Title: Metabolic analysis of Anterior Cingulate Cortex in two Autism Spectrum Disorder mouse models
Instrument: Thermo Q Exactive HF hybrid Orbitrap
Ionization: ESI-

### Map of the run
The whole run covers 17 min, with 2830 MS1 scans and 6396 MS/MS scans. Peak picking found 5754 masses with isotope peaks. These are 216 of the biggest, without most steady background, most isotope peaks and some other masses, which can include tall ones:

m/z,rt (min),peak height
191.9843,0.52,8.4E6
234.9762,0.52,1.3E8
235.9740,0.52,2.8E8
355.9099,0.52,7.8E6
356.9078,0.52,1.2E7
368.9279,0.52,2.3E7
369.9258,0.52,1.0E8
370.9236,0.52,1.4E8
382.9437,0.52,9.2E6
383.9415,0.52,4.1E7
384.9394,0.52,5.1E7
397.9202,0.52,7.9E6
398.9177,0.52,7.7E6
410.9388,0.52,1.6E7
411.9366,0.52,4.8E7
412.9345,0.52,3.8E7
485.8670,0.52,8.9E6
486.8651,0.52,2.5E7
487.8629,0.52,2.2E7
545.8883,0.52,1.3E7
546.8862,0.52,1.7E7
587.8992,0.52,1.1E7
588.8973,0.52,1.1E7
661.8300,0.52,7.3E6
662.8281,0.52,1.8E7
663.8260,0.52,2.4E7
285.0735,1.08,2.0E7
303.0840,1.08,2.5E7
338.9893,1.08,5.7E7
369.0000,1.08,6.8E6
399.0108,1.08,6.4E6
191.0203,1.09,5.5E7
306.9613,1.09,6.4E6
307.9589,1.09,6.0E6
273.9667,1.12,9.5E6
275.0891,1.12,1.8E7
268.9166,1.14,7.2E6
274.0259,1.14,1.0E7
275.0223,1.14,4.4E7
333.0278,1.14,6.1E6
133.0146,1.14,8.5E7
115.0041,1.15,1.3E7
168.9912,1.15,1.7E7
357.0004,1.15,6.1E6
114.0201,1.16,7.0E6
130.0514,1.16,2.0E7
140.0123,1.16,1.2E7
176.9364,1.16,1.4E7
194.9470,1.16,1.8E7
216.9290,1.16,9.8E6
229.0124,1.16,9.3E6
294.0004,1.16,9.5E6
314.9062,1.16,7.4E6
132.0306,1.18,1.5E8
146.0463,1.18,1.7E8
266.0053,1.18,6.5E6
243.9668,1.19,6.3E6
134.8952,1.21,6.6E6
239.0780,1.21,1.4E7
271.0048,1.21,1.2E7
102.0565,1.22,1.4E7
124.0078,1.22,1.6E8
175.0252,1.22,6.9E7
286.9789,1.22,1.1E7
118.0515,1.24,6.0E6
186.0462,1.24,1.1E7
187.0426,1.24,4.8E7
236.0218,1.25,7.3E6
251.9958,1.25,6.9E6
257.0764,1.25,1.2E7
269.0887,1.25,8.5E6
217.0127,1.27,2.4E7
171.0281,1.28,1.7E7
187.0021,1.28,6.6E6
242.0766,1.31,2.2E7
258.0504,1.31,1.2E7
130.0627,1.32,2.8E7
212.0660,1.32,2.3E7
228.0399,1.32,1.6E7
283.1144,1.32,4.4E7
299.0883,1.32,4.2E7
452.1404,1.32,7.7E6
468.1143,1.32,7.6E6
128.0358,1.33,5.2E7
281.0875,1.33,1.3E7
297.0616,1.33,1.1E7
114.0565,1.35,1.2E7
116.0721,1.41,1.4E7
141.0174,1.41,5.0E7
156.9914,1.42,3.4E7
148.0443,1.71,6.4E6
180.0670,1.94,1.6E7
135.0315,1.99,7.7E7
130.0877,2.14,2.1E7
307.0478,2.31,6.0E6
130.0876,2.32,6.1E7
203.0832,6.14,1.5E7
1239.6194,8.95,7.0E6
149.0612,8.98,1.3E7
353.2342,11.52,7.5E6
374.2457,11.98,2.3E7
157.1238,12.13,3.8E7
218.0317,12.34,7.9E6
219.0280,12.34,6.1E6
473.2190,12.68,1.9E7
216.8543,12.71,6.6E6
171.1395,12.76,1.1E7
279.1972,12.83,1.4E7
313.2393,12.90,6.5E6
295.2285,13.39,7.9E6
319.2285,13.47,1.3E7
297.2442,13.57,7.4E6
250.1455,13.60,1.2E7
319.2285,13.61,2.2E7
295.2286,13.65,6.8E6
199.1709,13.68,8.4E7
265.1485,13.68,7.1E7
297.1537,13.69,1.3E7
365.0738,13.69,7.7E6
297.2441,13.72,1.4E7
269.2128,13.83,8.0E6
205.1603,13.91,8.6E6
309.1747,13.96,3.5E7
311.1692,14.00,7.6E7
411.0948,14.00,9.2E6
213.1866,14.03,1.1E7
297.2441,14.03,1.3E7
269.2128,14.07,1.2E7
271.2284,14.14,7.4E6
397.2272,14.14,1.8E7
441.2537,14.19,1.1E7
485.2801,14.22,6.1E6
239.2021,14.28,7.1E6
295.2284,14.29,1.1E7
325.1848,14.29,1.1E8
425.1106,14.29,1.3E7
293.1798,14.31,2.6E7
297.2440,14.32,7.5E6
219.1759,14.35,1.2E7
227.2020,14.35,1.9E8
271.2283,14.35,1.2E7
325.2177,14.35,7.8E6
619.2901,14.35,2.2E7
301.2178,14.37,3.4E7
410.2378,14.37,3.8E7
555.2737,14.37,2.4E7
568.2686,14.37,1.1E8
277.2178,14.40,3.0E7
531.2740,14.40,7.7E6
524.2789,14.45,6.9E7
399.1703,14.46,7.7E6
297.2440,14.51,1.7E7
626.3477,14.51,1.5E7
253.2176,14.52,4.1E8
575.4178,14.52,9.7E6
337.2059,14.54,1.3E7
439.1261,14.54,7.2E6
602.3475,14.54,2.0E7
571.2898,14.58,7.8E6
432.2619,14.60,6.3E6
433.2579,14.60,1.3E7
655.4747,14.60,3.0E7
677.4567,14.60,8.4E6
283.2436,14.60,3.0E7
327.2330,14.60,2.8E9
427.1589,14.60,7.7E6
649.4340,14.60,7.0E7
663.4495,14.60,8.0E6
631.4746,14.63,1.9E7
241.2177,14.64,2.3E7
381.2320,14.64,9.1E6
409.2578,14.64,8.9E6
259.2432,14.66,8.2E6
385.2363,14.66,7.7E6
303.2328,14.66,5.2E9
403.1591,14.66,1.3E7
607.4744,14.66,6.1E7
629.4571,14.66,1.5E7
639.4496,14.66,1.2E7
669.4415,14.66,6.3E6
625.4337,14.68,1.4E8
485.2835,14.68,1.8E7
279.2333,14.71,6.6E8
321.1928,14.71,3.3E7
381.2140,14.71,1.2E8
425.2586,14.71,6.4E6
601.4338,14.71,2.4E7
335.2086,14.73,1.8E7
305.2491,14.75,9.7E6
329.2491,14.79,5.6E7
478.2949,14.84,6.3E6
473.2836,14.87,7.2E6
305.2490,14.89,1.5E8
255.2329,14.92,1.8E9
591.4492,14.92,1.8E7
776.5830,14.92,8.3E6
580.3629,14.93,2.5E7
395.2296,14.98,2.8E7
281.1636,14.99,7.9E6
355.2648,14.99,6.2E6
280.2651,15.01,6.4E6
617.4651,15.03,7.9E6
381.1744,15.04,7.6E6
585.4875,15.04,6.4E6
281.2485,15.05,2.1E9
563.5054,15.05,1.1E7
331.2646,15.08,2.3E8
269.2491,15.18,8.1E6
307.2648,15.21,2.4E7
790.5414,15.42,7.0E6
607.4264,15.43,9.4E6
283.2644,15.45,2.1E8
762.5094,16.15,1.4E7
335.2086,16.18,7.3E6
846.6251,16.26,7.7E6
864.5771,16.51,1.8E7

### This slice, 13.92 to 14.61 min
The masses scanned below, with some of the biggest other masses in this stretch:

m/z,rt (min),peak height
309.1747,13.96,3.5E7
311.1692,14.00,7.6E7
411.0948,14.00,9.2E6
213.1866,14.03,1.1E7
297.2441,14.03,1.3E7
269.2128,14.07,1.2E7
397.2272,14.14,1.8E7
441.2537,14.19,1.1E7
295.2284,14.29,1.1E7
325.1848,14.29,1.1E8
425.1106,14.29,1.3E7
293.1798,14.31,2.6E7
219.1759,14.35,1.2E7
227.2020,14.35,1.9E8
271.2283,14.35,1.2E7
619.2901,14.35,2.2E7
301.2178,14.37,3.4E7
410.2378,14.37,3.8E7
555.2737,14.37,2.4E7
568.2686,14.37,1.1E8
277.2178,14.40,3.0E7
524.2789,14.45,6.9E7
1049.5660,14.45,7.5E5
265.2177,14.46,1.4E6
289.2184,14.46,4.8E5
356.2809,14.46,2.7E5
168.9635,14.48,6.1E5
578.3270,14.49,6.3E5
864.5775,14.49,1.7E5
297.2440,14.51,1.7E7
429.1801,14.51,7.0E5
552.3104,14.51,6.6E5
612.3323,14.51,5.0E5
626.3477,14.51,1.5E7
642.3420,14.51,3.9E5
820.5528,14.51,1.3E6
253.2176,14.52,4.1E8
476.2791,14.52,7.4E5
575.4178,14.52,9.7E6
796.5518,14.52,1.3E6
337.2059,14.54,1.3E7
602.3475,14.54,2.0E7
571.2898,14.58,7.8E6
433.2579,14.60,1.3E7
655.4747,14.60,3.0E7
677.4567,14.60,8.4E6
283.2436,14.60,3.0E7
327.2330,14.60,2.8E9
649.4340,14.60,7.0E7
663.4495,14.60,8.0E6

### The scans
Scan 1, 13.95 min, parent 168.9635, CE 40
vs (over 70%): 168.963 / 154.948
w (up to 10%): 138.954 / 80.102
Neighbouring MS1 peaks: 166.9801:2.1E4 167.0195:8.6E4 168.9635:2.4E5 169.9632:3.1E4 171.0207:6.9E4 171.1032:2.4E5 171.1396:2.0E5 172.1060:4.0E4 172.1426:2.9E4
Reads as inorganic or metal-containing ion. A better scan would help confirm this. (p = 0.78)

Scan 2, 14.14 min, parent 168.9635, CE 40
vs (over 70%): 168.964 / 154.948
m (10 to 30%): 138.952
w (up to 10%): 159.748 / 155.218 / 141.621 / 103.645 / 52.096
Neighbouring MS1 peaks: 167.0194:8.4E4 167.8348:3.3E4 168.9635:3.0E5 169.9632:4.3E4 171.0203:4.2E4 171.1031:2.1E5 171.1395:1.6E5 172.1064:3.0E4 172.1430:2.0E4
Reads as inorganic or metal-containing ion. A better scan would help confirm this. (p = 0.78)

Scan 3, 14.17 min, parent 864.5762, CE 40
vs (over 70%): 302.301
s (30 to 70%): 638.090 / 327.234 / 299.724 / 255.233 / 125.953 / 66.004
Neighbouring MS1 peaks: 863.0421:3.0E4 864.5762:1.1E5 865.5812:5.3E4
Composition C48H83NO10P-; not identified further. A better scan would help confirm this. Some main peaks are unassigned, so the spectrum may be mixed.

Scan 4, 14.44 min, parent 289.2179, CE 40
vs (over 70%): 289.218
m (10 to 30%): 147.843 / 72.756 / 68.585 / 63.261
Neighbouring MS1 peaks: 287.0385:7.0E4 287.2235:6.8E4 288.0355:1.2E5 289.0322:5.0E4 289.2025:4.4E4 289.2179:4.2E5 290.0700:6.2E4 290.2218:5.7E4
Composition C19H29O2-; not identified further. A better scan would help confirm this.

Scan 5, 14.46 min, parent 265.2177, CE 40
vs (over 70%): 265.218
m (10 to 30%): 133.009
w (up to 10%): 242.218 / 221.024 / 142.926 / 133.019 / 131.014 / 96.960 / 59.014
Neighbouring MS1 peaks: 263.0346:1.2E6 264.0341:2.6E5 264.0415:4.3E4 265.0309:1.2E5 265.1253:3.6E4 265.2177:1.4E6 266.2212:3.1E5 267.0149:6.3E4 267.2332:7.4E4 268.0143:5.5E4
Best ion formula, uncertain: C17H29O2-. May be an in-source fragment.

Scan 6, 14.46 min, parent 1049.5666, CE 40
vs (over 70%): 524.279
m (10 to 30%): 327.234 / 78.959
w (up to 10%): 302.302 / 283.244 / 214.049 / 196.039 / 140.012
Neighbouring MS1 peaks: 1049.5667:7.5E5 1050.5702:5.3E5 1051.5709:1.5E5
Best ion formula, uncertain: C54H87N2O14P2-. Some main peaks are unassigned, so the spectrum may be mixed.

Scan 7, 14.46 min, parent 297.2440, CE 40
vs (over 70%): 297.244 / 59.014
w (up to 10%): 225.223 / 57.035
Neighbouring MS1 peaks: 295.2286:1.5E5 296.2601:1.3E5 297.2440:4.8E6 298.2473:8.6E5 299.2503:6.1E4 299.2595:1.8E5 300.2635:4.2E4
Composition C18H33O3-; not identified further. (p = 1.00).
Fragment ions:
  297.244: C18H33O3- precursor
  225.223: C15H29O- (C3H4O2 lost)
  59.014: C2H3O2-
  57.035: C3H5O-

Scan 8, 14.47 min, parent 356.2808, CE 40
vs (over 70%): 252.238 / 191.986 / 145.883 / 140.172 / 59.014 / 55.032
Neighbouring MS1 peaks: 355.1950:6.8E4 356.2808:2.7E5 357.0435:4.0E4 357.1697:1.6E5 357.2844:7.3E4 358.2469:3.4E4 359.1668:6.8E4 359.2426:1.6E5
Best ion formula, uncertain: C20H38NO4-. A better scan would help confirm this. Some main peaks are unassigned, so the spectrum may be mixed.

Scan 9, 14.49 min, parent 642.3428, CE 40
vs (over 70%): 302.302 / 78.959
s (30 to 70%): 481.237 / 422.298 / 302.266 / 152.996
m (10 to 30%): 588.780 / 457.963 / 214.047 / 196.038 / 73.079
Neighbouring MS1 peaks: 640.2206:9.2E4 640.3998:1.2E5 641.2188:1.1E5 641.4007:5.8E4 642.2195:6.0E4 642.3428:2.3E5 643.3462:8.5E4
Best ion formula, uncertain: C32H53NO10P-. (p = 0.70).
Fragment ions:
  481.237: C25H38O7P-
  422.298: C25H43O3P-•
  196.038: C5H11NO5P-
  152.996: C3H6O5P-
  78.959: O3P-

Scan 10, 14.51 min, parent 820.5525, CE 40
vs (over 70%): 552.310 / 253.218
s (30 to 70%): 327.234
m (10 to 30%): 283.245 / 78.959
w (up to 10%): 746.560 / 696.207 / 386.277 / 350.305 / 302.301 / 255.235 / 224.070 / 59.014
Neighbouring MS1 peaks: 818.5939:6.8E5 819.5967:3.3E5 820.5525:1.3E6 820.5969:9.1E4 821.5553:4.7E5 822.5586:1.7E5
Best ion formula, uncertain: C46H79NO9P-. (p = 0.79). Likely class: Glycerophospholipids.
Fragment ions:
  552.310: C29H47NO7P-
  327.234: C22H31O2-
  283.245: C21H31-
  253.218: C16H29O2-
  224.070: C7H15NO5P-
  78.959: O3P-
  59.014: C2H3O2-

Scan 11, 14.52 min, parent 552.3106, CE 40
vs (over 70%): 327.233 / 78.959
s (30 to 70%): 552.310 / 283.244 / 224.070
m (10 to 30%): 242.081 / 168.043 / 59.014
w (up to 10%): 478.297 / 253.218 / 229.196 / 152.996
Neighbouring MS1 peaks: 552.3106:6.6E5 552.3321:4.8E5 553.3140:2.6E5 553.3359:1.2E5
Comes out with scan 10, whose fragments include this mass, so it may be a piece formed before the scan. Without that clue: Composition C29H47NO7P-; not identified further. (p = 0.97). Likely class: Glycerophospholipids.
Fragment ions:
  552.310: C29H47NO7P- precursor
  327.233: C22H31O2-
  283.244: C21H31-
  253.218: C16H29O2-
  242.081: C7H17NO6P-
  229.196: C17H25-
  224.070: C7H15NO5P-
  168.043: C4H11NO4P-
  152.996: C3H6O5P-
  78.959: O3P-
  59.014: C2H3O2-

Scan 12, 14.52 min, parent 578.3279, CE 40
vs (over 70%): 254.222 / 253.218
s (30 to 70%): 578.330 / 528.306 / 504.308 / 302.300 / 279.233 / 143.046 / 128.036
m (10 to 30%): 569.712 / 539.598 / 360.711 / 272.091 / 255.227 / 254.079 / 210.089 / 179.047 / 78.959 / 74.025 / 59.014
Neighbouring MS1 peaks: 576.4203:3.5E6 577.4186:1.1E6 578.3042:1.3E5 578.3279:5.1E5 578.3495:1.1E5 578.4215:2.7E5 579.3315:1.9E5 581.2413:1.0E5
Mass differences fit C12H20O10 to 254.222.

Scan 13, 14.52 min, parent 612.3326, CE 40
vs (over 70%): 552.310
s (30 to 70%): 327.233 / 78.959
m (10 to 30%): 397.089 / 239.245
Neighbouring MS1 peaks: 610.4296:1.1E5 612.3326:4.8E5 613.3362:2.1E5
LPC 22:6, C30H50NO7P, [M+HCOO]-; lysophosphatidylcholine by its class-specific fragments.
Fragment ions:
  552.310: C29H47NO7P- (C2H4O2 lost)
  78.959: O3P-

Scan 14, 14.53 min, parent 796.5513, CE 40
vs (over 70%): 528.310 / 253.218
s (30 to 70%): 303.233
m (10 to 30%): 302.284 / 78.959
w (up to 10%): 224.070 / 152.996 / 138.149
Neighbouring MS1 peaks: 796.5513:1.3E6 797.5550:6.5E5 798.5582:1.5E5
Best ion formula, uncertain: C44H79NO9P-.
Fragment ions:
  528.310: C27H47NO7P-
  303.233: C20H31O2-
  253.218: C16H29O2-
  224.070: C7H15NO5P-
  152.996: C3H6O5P-
  78.959: O3P-

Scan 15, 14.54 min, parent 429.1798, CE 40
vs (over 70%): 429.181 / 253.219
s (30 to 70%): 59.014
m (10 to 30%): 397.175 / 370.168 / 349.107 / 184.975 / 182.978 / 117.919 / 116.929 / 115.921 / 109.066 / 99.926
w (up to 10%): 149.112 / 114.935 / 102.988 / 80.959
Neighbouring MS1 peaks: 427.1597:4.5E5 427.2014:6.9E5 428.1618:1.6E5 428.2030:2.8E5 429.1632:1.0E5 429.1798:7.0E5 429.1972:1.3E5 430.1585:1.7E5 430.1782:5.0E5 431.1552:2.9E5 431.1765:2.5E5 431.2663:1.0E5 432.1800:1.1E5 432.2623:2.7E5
Unassigned.

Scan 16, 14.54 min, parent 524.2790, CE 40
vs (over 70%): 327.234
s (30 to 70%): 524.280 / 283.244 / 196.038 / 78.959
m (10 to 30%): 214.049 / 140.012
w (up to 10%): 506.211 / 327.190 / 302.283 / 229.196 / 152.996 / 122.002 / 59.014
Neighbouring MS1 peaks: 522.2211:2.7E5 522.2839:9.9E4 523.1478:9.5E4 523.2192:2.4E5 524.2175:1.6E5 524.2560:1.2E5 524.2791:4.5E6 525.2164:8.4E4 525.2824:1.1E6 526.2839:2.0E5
[M-H]- of LPE 22:6, C27H44NO7P (rule-based lipid annotation). Double-bond position and branching are not determined.
Fragment ions:
  524.280: C27H43NO7P- precursor
  327.234: C22H31O2-
  283.244: C21H31-
  214.049: C5H13NO6P-
  196.038: C5H11NO5P-
  152.996: C3H6O5P-
  140.012: C2H7NO4P-
  122.002: C2H5NO3P-
  78.959: O3P-
  59.014: C2H3O2-

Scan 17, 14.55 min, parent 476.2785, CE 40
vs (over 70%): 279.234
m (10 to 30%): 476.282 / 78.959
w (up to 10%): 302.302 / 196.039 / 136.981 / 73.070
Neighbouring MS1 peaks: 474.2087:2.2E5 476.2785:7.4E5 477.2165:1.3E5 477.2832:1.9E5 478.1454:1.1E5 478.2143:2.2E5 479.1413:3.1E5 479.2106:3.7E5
lysophosphatidylethanolamine; LPE 18:2; C23H44NO7P; [M-H]-.
Fragment ions:
  476.282: C23H43NO7P- precursor
  279.234: C18H31O2-
  196.039: C5H11NO5P-
  78.959: O3P-

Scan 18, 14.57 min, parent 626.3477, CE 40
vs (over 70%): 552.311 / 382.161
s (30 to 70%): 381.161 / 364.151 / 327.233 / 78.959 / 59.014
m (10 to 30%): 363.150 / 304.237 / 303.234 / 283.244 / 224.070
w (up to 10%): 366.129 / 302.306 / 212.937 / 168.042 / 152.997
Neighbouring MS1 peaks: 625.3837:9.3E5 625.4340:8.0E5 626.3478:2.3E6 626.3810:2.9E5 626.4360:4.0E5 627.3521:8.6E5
Appears at about the same time as scan 13, and together they fit one molecule, C30H50NO7P, as [M+HCOO]- there and [M+CH3COO]- here. Tentatively the lipid LPC 22:6 (C30H50NO7P, [M+CH3COO]-). (p = 0.61).
Fragment ions:
  552.311: C29H47NO7P- (C3H6O2 lost)
  327.233: C22H31O2-
  303.234: C20H31O2-
  283.244: C21H31-
  224.070: C7H15NO5P-
  152.997: C3H6O5P-
  78.959: O3P-
  59.014: C2H3O2-

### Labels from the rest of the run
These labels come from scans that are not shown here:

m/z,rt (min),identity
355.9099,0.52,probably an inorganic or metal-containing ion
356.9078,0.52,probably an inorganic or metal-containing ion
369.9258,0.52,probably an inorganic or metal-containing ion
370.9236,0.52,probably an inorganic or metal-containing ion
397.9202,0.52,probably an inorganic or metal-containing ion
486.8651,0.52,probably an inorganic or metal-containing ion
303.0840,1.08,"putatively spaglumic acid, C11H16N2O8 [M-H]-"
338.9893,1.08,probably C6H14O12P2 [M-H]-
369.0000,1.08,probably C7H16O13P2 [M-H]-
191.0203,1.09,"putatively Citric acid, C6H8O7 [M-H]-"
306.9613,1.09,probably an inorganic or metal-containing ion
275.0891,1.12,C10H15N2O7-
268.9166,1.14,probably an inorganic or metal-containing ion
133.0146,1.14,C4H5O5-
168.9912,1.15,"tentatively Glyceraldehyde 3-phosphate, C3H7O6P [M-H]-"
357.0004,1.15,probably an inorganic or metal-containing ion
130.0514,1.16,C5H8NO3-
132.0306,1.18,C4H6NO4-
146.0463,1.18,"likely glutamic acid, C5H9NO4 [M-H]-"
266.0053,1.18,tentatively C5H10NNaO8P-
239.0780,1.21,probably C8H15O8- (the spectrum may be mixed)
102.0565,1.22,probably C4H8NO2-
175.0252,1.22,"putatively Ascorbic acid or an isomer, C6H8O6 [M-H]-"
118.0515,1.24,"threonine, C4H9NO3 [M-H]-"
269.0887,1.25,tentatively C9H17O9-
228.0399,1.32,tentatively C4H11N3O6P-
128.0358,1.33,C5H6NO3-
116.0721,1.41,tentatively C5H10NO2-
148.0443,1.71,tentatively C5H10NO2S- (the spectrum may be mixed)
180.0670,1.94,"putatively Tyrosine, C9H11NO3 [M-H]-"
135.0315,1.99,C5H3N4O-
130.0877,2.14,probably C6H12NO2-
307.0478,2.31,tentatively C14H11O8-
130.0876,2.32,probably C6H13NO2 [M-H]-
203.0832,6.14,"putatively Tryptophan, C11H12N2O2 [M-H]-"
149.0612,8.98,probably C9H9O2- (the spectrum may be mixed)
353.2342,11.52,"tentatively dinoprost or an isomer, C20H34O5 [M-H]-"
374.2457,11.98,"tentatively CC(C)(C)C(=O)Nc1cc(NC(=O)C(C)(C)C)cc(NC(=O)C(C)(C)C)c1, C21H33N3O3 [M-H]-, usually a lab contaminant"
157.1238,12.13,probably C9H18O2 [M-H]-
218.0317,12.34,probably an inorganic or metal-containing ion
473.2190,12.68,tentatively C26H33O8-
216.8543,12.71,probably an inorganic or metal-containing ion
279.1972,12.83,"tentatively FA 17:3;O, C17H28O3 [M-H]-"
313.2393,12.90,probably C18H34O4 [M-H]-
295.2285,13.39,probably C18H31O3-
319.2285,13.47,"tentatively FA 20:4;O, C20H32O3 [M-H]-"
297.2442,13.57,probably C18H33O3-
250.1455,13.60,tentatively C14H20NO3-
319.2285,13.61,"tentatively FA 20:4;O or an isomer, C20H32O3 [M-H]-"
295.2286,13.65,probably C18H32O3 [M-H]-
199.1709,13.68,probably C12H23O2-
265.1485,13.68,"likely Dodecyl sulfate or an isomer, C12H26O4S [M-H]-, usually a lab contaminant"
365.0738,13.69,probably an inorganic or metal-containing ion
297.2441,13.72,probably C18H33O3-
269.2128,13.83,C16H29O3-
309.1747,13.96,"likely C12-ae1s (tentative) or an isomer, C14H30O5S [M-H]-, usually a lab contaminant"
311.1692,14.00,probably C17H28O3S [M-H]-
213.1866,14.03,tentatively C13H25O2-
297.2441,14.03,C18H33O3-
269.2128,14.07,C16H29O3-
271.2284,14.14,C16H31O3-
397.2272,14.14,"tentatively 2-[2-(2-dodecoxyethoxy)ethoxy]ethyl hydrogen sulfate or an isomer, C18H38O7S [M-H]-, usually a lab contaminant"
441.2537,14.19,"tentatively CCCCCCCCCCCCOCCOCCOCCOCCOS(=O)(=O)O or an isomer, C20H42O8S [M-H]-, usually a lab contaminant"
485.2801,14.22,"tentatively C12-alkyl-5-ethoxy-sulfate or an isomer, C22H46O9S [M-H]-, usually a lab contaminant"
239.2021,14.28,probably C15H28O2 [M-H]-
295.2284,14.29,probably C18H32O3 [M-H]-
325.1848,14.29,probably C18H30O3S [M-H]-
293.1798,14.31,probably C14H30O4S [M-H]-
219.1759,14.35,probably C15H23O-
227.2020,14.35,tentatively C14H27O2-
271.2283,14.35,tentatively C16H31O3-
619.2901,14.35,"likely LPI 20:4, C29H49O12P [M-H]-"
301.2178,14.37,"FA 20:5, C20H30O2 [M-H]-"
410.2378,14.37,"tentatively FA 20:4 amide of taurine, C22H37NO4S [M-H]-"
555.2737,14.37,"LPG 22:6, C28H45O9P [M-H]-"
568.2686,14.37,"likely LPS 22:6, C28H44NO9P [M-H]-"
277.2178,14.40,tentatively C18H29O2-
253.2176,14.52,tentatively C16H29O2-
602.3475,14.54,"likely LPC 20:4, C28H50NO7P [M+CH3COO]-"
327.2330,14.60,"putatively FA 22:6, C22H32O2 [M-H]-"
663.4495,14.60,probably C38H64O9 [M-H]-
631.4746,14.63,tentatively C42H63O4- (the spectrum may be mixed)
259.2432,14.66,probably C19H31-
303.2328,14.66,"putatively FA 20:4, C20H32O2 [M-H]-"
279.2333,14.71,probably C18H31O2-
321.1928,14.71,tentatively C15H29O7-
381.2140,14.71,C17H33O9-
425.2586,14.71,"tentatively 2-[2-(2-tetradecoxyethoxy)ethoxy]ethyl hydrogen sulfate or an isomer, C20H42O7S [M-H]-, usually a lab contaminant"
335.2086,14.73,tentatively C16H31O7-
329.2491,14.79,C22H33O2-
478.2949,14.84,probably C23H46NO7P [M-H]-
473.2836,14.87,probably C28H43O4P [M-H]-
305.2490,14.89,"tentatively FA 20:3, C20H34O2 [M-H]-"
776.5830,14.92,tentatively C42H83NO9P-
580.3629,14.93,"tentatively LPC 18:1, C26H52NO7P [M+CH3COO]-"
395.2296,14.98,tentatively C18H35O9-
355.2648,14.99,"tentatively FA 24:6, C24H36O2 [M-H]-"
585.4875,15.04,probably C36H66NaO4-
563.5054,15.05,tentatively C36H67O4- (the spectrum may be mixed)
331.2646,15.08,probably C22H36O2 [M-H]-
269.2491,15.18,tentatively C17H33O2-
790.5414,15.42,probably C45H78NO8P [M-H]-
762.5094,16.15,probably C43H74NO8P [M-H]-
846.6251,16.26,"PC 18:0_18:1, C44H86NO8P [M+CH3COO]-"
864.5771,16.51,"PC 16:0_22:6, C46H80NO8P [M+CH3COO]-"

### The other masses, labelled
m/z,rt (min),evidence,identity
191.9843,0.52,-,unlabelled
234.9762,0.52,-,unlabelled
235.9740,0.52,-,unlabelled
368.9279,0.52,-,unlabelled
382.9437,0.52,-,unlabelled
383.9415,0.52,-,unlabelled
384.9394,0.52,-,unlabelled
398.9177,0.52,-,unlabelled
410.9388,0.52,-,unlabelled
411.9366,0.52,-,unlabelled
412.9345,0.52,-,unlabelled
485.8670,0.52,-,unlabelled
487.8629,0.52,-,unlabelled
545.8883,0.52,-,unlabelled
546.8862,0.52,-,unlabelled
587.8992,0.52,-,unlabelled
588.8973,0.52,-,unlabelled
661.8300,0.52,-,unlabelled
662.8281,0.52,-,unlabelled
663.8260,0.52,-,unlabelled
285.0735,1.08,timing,probably [M-H-H2O]- of the molecule that gives 303.0840 (putatively spaglumic acid)
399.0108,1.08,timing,probably [M+CH3COO]- of the molecule that gives 338.9893 (C6H14O12P2)
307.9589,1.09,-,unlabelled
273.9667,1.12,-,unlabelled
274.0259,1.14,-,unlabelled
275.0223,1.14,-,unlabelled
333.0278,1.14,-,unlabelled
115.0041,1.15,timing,probably [M-H-H2O]- of the molecule that gives 133.0146 (C4H6O5)
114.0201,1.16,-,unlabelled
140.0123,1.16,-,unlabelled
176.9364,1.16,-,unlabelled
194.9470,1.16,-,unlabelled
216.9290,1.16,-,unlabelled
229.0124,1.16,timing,probably [M+CH3COO]- of the molecule that gives 168.9912 (tentatively Glyceraldehyde 3-phosphate)
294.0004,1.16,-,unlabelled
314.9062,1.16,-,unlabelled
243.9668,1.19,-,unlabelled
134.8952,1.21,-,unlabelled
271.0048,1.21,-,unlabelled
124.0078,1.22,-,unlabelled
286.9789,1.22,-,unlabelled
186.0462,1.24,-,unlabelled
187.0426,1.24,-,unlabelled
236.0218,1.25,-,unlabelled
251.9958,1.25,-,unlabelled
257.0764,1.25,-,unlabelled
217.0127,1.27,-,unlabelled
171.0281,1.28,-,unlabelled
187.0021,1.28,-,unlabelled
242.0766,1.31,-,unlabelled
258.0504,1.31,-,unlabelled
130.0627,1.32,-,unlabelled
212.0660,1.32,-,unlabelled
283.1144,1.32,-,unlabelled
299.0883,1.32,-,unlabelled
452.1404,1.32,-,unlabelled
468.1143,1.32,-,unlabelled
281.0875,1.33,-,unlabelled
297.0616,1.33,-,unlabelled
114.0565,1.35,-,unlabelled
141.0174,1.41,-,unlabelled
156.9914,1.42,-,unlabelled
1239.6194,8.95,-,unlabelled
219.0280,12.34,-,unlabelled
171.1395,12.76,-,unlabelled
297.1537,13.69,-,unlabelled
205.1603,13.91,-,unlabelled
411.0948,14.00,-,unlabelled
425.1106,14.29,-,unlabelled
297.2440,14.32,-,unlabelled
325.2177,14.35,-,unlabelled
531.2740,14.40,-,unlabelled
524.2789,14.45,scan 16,"LPE 22:6, C27H44NO7P [M-H]-"
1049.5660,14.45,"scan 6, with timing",probably [2M-H]- of the molecule that gives 524.2789 (LPE 22:6)
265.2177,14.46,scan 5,tentatively C17H29O2-
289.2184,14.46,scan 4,probably C19H29O2-
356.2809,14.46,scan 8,tentatively C20H38NO4- (the spectrum may be mixed)
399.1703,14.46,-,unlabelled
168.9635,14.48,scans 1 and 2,probably an inorganic or metal-containing ion
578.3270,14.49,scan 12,unlabelled
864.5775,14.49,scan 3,probably C48H83NO10P- (the spectrum may be mixed)
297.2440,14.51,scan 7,C18H33O3-
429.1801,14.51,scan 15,unlabelled
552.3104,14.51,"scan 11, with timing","C29H47NO7P-, probably an in-source fragment of the molecule that gives 612.3323 (LPC 22:6)"
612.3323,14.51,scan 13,"LPC 22:6, C30H50NO7P [M+HCOO]-"
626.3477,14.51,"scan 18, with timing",probably [M+CH3COO]- of the molecule that gives 612.3323 (LPC 22:6)
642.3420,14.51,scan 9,tentatively C32H53NO10P-
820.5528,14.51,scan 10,tentatively C46H79NO9P-
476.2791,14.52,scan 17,"LPE 18:2, C23H44NO7P [M-H]-"
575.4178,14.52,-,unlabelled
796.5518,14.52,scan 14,tentatively C44H79NO9P-
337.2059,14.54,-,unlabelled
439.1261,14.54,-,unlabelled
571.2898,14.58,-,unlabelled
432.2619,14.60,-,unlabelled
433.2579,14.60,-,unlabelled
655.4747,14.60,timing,probably [2M-H]- of the molecule that gives 327.2330 (putatively FA 22:6)
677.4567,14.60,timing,probably [2M+Na-2H]- of the molecule that gives 327.2330 (putatively FA 22:6)
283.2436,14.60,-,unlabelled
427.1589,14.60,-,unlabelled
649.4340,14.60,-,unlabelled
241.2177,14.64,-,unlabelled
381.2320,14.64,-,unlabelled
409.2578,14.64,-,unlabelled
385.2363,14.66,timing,probably [M-H+CH3COONa]- of the molecule that gives 303.2328 (putatively FA 20:4)
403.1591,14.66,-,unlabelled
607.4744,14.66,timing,probably [2M-H]- of the molecule that gives 303.2328 (putatively FA 20:4)
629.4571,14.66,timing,probably [2M+Na-2H]- of the molecule that gives 303.2328 (putatively FA 20:4)
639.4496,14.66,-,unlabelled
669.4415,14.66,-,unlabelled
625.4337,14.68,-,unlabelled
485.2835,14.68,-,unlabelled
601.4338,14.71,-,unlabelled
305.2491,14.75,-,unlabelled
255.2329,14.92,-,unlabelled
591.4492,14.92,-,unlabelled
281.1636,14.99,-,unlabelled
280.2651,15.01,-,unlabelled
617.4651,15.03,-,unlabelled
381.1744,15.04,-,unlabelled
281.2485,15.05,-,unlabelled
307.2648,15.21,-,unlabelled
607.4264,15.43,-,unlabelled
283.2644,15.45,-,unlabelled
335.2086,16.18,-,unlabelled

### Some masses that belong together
- At 1.08 min, 2 masses probably come from one molecule, putatively spaglumic acid (C11H16N2O8): 303.0840 [M-H]- and 285.0735 [M-H-H2O]-.
- At 1.08 min, 2 masses probably come from one molecule, C6H14O12P2: 338.9893 [M-H]- and 399.0108 [M+CH3COO]-.
- At 1.14 min, 2 masses probably come from one molecule, C4H6O5: 133.0146 [M-H]- and 115.0041 [M-H-H2O]-.
- At 1.15 min, 2 masses probably come from one molecule, tentatively Glyceraldehyde 3-phosphate (C3H7O6P): 168.9912 [M-H]- and 229.0124 [M+CH3COO]-.
- At 14.45 min, 2 masses probably come from one molecule, LPE 22:6 (C27H44NO7P): 524.2789 [M-H]- and 1049.5660 [2M-H]-.
- At 14.51 min, 3 masses probably come from one molecule, LPC 22:6 (C30H50NO7P): 612.3323 [M+HCOO]-, 626.3477 [M+CH3COO]- and 552.3104 fragment.
- At 14.60 min, 3 masses probably come from one molecule, putatively FA 22:6 (C22H32O2): 327.2330 [M-H]-, 655.4747 [2M-H]- and 677.4567 [2M+Na-2H]-.
- At 14.66 min, 4 masses probably come from one molecule, putatively FA 20:4 (C20H32O2): 303.2328 [M-H]-, 385.2363 [M-H+CH3COONa]-, 607.4744 [2M-H]- and 629.4571 [2M+Na-2H]-.